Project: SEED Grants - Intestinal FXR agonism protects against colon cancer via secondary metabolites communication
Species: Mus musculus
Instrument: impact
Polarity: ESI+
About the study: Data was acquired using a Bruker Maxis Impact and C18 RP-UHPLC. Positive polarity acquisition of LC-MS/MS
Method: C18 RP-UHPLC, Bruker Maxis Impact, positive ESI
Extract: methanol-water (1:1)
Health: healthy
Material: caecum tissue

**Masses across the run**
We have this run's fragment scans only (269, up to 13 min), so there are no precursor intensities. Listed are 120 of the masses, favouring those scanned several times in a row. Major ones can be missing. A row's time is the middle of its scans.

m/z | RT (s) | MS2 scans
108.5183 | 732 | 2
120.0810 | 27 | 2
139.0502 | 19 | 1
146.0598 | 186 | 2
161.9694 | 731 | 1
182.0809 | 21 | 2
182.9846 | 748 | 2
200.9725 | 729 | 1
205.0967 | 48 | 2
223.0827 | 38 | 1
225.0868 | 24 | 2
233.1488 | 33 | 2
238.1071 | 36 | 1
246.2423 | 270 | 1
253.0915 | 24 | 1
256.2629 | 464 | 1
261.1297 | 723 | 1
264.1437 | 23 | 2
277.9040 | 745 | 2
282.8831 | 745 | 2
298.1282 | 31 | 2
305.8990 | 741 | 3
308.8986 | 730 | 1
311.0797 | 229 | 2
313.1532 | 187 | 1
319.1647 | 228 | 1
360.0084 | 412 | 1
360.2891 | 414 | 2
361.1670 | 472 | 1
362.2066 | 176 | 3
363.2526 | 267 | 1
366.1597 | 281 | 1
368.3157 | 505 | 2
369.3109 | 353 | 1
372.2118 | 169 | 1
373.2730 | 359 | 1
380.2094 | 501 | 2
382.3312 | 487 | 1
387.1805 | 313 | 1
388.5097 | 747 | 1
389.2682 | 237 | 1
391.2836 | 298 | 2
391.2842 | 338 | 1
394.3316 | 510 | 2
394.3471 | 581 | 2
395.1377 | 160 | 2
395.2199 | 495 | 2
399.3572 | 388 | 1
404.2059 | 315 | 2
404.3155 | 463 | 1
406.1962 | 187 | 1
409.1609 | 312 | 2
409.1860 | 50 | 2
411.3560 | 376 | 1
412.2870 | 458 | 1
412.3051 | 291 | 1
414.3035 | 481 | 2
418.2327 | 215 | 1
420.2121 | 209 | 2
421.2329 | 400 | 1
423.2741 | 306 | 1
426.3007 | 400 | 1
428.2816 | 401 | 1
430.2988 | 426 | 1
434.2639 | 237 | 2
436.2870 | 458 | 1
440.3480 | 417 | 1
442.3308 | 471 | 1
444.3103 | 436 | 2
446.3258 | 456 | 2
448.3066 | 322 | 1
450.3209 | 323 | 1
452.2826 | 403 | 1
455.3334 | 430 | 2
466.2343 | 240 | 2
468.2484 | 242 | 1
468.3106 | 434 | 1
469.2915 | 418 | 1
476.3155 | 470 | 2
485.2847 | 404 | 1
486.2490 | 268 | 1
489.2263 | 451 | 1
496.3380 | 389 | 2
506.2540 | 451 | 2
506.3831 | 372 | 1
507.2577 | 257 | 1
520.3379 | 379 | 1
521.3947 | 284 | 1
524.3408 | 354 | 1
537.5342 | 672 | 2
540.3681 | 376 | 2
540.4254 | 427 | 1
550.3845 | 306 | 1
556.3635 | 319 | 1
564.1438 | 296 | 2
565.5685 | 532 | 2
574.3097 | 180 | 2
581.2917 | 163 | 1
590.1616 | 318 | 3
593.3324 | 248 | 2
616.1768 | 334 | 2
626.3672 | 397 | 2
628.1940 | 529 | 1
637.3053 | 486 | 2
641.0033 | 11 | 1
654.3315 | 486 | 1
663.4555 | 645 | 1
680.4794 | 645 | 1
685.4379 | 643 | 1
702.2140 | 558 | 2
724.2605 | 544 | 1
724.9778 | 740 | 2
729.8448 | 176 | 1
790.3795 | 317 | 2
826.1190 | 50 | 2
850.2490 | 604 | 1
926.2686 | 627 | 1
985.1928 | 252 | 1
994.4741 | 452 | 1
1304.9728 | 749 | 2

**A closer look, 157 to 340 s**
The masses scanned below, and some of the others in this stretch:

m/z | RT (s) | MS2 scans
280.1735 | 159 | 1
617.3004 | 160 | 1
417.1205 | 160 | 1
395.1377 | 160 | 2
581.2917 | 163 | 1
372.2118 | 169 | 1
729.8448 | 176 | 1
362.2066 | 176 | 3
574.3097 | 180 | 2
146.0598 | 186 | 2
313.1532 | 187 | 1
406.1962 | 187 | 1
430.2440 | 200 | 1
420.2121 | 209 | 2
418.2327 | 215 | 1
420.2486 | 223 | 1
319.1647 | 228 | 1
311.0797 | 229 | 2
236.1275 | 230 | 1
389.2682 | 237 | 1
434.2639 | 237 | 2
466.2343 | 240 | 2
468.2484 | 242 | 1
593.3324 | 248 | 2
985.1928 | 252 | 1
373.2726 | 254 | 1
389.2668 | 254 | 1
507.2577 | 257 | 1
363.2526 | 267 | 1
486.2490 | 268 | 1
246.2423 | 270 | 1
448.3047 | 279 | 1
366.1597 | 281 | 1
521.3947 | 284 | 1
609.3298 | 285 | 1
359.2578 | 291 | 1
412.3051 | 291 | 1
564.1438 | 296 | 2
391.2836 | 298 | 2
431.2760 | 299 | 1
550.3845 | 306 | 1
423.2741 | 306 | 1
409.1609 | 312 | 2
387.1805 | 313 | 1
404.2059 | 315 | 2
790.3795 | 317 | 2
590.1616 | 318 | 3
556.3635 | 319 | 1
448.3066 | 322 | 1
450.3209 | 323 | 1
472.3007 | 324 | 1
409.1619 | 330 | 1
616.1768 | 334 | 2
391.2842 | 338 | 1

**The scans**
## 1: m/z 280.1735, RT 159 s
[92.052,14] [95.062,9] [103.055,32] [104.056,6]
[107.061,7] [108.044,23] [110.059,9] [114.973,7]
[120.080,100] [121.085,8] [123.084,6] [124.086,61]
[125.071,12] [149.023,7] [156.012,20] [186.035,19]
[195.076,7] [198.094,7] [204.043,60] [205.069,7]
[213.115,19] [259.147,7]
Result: Tentative composition C15H23N2O3+. The selected precursor is its M+1 isotope peak.

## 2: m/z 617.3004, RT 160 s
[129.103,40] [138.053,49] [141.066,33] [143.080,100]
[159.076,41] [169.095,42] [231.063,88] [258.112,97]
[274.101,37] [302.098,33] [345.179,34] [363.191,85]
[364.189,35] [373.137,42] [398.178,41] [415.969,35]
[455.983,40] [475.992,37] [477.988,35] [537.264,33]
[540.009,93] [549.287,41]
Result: By mass alone: 159.076 C6H11N2O3+, 141.066 C6H9N2O2+, 129.103 C6H13N2O+.

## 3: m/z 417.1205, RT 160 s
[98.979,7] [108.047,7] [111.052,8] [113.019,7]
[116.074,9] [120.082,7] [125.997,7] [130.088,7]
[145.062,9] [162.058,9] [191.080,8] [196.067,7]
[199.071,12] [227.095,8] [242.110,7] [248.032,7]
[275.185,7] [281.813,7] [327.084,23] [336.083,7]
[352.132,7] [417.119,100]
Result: Likely formula C17H22N4O5S ([M+Na]+, ion C17H22N4NaO5S+). Class: Benzene and substituted derivatives. Another ion of the same compound would help confirm this.
Peak formulas, by exact mass: 108.047 = C3H10NOS+ | 120.082 = C8H10N+ | 145.062 = C8H10NaO+ | 162.058 = C6H12NO2S+ | 196.067 = C9H12N2OS+• | 199.071 = C8H11N2O4+ | 242.110 = C14H19NaS+• | 352.132 = C16H22N3O4S+ loss of CNNaO | 417.119 = C17H22N4NaO5S+ (precursor)

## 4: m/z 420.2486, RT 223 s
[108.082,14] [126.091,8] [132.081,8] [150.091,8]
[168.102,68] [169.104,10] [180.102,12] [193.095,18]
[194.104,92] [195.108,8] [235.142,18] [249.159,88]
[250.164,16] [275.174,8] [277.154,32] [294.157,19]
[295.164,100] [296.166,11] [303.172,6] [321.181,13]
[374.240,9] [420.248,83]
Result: Tentative composition C22H34N3O5+.
Peak formulas, by exact mass: 108.082 = C7H10N+ | 126.091 = C7H12NO+ | 132.081 = C9H10N+ | 150.091 = C9H12NO+ | 168.102 = C9H14NO2+ | 180.102 = C10H14NO2+ | 277.154 = C15H21N2O3+ loss of C7H13NO2 | 294.157 = C15H22N2O4+• | 295.164 = C15H23N2O4+ loss of C7H11NO | 303.172 = C17H23N2O3+ loss of C5H11NO2 | 321.181 = C17H25N2O4+ loss of C5H9NO | 420.248 = C22H34N3O5+ (precursor)

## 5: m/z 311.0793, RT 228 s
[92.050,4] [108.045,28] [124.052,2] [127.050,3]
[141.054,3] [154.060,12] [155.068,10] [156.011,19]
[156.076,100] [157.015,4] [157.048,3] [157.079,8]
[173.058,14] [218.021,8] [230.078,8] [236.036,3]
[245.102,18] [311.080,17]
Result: [M+H]+ of C12H14N4O4S, probably Sulfadimethoxine, COc1cc(NS(=O)(=O)c2ccc(N)cc2)nc(OC)n1. Class: Benzene and substituted derivatives.
Structure candidates for C12H14N4O4S [M+H]+, most likely first: Sulfadimethoxine, COc1cc(NS(=O)(=O)c2ccc(N)cc2)nc(OC)n1 (0.78) | sulphamoprine, COc1cc(OC)nc(NS(=O)(=O)c2ccc(N)cc2)n1 (0.09) | Sulfadoxine, COc1ncnc(NS(=O)(=O)c2ccc(N)cc2)c1OC (0.05) | not listed (0.08)
Peak formulas, by exact mass: 92.050 = C6H6N+ (piece *c1ccc(N)cc1) | 108.045 = C6H6NO+ | 154.060 = C6H8N3O2+ (piece *Nc1cc(OC)nc(OC)n1) | 156.011 = C6H6NO2S+ (piece *S(=O)(=O)c1ccc(N)cc1) | 156.076 = C6H10N3O2+ (piece *Nc1cc(OC)nc(OC)n1) | 173.058 = C9H7N3O+• | 311.080 = C12H15N4O4S+ (precursor)

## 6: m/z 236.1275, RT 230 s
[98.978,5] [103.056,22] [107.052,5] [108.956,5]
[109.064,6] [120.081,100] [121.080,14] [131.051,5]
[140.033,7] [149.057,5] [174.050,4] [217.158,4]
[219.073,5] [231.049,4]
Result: Likely formula C13H17NO3 ([M+H]+, ion C13H18NO3+). This scan alone may not settle the call.
Structure candidates for C13H17NO3 [M+H]+, most likely first: Phe-C4:0, CCCC(=O)NC(Cc1ccccc1)C(=O)O (0.25) | 2-(2-methylpropanoylamino)-3-phenylpropanoic acid, CC(C)C(=O)NC(Cc1ccccc1)C(=O)O (0.04) | not listed (0.71)
Peak formulas, by exact mass: 109.064 = C7H9O+ loss of C6H9NO2 | 120.081 = C8H10N+ loss of C5H8O3

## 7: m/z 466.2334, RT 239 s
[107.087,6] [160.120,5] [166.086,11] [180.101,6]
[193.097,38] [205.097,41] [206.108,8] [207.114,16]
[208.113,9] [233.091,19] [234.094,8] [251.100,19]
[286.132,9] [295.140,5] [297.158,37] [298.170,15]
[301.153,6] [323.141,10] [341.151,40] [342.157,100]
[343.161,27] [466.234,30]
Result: Tentative composition C26H32N3O5+. This scan alone may not settle the call.
Peak formulas, by exact mass: 166.086 = C9H12NO2+ | 180.101 = C10H14NO2+ | 193.097 = C10H13N2O2+ | 205.097 = C11H13N2O2+ | 207.114 = C11H15N2O2+ | 297.158 = C15H23NO5+• | 341.151 = C19H21N2O4+ loss of C7H11NO | 342.157 = C19H22N2O4+• | 466.234 = C26H32N3O5+ (precursor)

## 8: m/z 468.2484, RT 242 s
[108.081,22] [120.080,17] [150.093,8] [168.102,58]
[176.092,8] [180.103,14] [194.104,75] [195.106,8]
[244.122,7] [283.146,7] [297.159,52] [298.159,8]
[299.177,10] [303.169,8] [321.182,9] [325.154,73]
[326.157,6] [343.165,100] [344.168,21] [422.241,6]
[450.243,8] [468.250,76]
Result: Tentative composition C26H34N3O5+. This scan alone may not settle the call.
Peak formulas, by exact mass: 108.081 = C7H10N+ | 120.080 = C8H10N+ | 168.102 = C9H14NO2+ | 176.092 = C7H14NO4+ | 194.104 = C10H14N2O2+• | 297.159 = C18H21N2O2+ loss of C8H13NO3 | 299.177 = C18H23N2O2+ loss of C8H11NO3 | 321.182 = C17H25N2O4+ loss of C9H9NO | 325.154 = C19H21N2O3+ loss of C7H13NO2 | 343.165 = C19H23N2O4+ loss of C7H11NO | 468.250 = C26H34N3O5+ (precursor)

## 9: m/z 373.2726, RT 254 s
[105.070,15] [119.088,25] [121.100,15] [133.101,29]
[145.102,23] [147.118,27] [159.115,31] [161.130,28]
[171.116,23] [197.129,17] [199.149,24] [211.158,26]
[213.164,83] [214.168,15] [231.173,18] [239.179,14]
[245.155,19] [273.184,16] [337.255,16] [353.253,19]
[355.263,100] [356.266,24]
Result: Composition C24H37O3+; not identified further.

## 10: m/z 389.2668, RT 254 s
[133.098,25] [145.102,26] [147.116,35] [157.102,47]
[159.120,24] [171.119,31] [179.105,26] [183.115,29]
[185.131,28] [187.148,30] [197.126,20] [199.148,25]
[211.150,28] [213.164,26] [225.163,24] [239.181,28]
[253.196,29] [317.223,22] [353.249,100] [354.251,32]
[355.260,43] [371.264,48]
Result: Composition C24H37O4+; not identified further.

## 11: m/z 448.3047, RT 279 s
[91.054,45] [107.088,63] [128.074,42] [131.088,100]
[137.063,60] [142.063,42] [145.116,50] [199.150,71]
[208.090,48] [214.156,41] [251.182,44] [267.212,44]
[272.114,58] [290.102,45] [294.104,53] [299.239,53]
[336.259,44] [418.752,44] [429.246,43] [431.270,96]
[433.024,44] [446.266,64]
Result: Tentative composition C26H42NO5+.

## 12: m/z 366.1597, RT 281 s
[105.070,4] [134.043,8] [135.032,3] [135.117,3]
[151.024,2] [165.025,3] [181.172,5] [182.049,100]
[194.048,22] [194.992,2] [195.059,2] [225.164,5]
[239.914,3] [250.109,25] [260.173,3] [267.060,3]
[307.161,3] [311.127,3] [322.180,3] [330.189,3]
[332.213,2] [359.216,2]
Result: Likely formula C16H23N5O3S ([M+H]+, ion C16H24N5O3S+). Class: Purine nucleosides.
Structure candidates for C16H23N5O3S [M+H]+, most likely first: CSc1nc(NCC=C(C)C)c2ncn(C3CC(O)C(CO)O3)c2n1 (in silico) (0.19) | not listed (0.81)
Peak formulas, by exact mass: 182.049 = C6H8N5S+ loss of C10H16O3 | 250.109 = C14H12N5+

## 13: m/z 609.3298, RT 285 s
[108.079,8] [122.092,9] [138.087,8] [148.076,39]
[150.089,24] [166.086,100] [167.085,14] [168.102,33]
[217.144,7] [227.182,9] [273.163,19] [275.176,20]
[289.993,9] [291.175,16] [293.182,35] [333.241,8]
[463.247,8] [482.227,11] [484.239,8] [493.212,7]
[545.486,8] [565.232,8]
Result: Tentative composition C33H45N4O7+. This scan alone may not settle the call.
Structure candidates for C33H44N4O7 [M+H]+, most likely first: CCC1=C(C)C(Cc2[nH]c(Cc3[nH]c(CC4NC(=O)C(C)=C4CCO)c(C)c3CCC(=O)O)c(CCC(=O)O)c2C)NC1=O (0.19) | CC=C1C(=O)NC(Cc2[nH]c(Cc3[nH]c(=CC4NC(=O)C(C)C4CC)c(=CO)c3CCC(=O)O)c(CCC(=O)O)c2C)C1C (0.03) | CCC1C(=O)NC(Cc2[nH]c(Cc3[nH]c(C=C4NC(=O)C(C)C4CC)c(C)c3CCC(=O)O)c(CCC(=O)O)c2C)C1=CO (0.03) | not listed (0.75)
Peak formulas, by exact mass: 122.092 = C3H12N3O2+ | 138.087 = C3H12N3O3+ | 148.076 = C9H10NO+ | 166.086 = C9H12NO2+ | 167.085 = C13H11+ | 168.102 = C9H14NO2+ | 275.176 = C16H23N2O2+ | 291.175 = C21H23O+ | 293.182 = C11H25N4O5+ | 482.227 = C26H32N3O6+ loss of C7H13NO

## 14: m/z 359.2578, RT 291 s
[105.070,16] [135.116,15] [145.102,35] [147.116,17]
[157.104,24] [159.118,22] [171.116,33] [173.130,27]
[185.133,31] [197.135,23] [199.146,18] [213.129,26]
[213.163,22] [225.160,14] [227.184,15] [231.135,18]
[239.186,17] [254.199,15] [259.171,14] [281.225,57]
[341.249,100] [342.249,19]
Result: Composition C23H35O3+; not identified further. Another ion of the same compound would help confirm this.

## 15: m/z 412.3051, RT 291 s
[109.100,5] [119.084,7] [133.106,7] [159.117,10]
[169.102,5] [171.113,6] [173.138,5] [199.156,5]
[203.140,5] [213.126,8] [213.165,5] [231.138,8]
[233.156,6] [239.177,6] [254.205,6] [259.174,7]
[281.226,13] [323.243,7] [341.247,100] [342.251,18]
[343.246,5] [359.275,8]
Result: [M+NH4]+ of C23H38O5; a weak lead is Norcholic acid, CC(CC(=O)O)C1CCC2C3C(O)CC4CC(O)CCC4(C)C3CC(O)C12C or something close to it. Class: Steroids and steroid derivatives.
Structure candidates for C23H38O5 [M+NH4]+, most likely first: Norcholic acid, CC(CC(=O)O)C1CCC2C3C(O)CC4CC(O)CCC4(C)C3CC(O)C12C (0.41) | CC12CCC(O)CC1CC(O)C1C2CC(O)C2(C)C(CCCC(=O)O)CCC12 (0.09) | Noravicholic acid, CC(CC(=O)O)C1C(O)CC2C3C(O)CC4CC(O)CCC4(C)C3CCC21C (0.07) | not listed (0.43)
Peak formulas, by exact mass: 159.117 = C12H15+ | 169.102 = C13H13+ | 213.165 = C16H21+ | 281.226 = C21H29+ | 341.247 = C23H33O2+

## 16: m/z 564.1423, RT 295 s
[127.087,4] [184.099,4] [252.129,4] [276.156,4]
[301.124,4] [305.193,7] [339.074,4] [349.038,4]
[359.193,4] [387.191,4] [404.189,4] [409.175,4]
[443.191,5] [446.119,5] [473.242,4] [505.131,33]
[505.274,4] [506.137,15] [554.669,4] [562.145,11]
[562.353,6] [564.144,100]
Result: By mass alone: 127.087 C6H11N2O+.

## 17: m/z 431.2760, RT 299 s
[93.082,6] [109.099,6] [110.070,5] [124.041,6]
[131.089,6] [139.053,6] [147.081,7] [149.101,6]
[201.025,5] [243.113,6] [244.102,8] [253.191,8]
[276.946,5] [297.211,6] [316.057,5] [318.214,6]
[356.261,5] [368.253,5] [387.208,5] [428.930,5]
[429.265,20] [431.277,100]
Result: Composition C24H40NaO5+; not identified further. This scan alone may not settle the call.

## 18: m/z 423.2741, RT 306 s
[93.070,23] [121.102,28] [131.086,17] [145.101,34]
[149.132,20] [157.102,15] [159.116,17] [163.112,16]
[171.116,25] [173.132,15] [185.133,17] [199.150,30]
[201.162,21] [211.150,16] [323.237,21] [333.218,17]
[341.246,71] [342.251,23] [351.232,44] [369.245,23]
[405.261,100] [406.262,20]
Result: Composition C24H39O6+; not identified further.

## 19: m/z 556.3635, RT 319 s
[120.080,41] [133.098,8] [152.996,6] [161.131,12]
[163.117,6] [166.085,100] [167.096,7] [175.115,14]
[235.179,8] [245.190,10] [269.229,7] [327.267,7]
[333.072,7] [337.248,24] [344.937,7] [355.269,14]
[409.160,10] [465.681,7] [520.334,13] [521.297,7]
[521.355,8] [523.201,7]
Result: Composition C33H50NO6+; not identified further.

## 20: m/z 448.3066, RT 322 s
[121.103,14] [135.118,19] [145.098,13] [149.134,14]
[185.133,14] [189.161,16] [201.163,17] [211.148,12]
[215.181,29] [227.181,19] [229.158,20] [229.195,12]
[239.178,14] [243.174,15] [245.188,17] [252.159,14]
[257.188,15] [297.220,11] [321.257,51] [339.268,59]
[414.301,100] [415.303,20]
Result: Tentative composition C26H42NO5+. This scan alone may not settle the call.

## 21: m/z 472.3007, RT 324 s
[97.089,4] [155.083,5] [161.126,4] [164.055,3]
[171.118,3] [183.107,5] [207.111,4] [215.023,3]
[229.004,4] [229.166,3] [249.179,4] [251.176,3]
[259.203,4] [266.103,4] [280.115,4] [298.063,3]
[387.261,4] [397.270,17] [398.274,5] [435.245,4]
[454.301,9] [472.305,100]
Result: Tentative composition C26H43NNaO5+. This scan alone may not settle the call.

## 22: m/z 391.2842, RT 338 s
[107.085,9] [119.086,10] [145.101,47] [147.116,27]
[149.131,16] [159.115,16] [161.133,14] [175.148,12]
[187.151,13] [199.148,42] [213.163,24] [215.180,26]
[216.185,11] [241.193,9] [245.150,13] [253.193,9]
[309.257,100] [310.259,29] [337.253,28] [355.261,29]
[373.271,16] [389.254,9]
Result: Tentatively 12-Ketolithocholic acid, CC(CCC(=O)O)C1CCC2C3CCC4CC(O)CCC4(C)C3CC(=O)C12C (C24H38O4, [M+H]+). Class: Steroids and steroid derivatives.
Structure candidates for C24H38O4 [M+H]+, most likely first: 12-Ketolithocholic acid, CC(CCC(=O)O)C1CCC2C3CCC4CC(O)CCC4(C)C3CC(=O)C12C (0.54) | CC(CC(O)C(=O)O)C1CCC2C3CCC4CCCCC4(C)C3CC(=O)C12C (0.05) | 7beta-Hydroxy-12-oxo-5beta-cholan-24-oic Acid, CC(CCC(=O)O)C1CCC2C3C(O)CC4CCCCC4(C)C3CC(=O)C12C (0.04) | not listed (0.37)
Peak formulas, by exact mass: 107.085 = C8H11+ | 119.086 = C9H11+ | 145.101 = C11H13+ | 147.116 = C11H15+ | 161.133 = C12H17+ | 175.148 = C13H19+ | 199.148 = C15H19+ loss of C9H20O4 | 213.163 = C16H21+ loss of C8H18O4 | 215.180 = C16H23+ loss of C8H16O4 | 309.257 = C23H33+ | 337.253 = C24H33O+ loss of 3 H2O

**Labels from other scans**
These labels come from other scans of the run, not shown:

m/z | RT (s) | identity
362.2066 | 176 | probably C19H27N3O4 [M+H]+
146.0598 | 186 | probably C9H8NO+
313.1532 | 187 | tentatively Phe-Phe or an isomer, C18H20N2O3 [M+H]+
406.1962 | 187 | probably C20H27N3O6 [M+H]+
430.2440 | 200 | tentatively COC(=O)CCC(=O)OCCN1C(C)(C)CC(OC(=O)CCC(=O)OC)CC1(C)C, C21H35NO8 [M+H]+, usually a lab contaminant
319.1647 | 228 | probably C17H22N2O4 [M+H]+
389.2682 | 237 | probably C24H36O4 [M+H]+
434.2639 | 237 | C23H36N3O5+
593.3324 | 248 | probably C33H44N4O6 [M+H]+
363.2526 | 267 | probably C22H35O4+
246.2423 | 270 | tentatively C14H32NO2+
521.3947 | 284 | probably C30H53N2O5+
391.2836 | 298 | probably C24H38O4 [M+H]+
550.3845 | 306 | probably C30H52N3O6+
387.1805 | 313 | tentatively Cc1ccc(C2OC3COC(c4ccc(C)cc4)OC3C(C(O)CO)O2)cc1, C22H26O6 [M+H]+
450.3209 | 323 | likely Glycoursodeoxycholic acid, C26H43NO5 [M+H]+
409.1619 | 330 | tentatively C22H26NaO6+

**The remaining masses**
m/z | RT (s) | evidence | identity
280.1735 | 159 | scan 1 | perhaps an isotope peak of C15H23N2O3+
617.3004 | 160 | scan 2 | unassigned
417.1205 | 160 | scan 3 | probably C17H22N4O5S [M+Na]+
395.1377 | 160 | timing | probably [M+H]+ of the molecule that gives 417.1205 (C17H22N4O5S)
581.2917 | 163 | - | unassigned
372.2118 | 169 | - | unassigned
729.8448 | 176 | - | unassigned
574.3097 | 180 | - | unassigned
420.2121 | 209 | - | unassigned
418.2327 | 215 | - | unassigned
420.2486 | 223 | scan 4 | tentatively C22H34N3O5+
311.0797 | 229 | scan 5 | likely Sulfadimethoxine, C12H14N4O4S [M+H]+, often an added standard
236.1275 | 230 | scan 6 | probably C13H17NO3 [M+H]+
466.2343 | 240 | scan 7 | tentatively C26H32N3O5+
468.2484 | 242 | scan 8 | tentatively C26H34N3O5+
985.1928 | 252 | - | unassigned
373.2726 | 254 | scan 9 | probably C24H37O3+
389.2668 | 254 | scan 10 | probably C24H37O4+
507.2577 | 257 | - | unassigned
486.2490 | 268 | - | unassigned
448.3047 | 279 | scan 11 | tentatively C26H42NO5+
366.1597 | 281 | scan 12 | probably C16H23N5O3S [M+H]+
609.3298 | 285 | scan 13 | tentatively C33H45N4O7+
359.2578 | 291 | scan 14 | probably C23H35O3+
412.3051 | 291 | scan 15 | tentatively Norcholic acid or an isomer, C23H38O5 [M+NH4]+
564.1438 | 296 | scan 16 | unassigned
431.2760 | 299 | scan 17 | probably C24H40NaO5+
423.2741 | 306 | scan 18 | probably C24H39O6+
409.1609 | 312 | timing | probably [M+Na]+ of the molecule that gives 387.1805 (C22H26O6)
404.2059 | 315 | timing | probably [M+NH4]+ of the molecule that gives 387.1805 (C22H26O6)
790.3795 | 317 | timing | probably [2M+NH4]+ of the molecule that gives 387.1805 (C22H26O6)
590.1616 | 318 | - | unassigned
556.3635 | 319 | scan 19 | probably C33H50NO6+
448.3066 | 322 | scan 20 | tentatively C26H42NO5+
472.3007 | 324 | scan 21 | tentatively C26H43NNaO5+
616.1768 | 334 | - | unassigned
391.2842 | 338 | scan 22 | tentatively 12-Ketolithocholic acid, C24H38O4 [M+H]+

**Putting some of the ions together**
- At 160 s, 2 masses probably come from one molecule, C17H22N4O5S: 417.1205 [M+Na]+ and 395.1377 [M+H]+.
- At 313 s, 4 masses probably come from one molecule, tentatively Cc1ccc(C2OC3COC(c4ccc(C)cc4)OC3C(C(O)CO)O2)cc1 (C22H26O6): 387.1805 [M+H]+, 409.1609 [M+Na]+, 404.2059 [M+NH4]+ and 790.3795 [2M+NH4]+.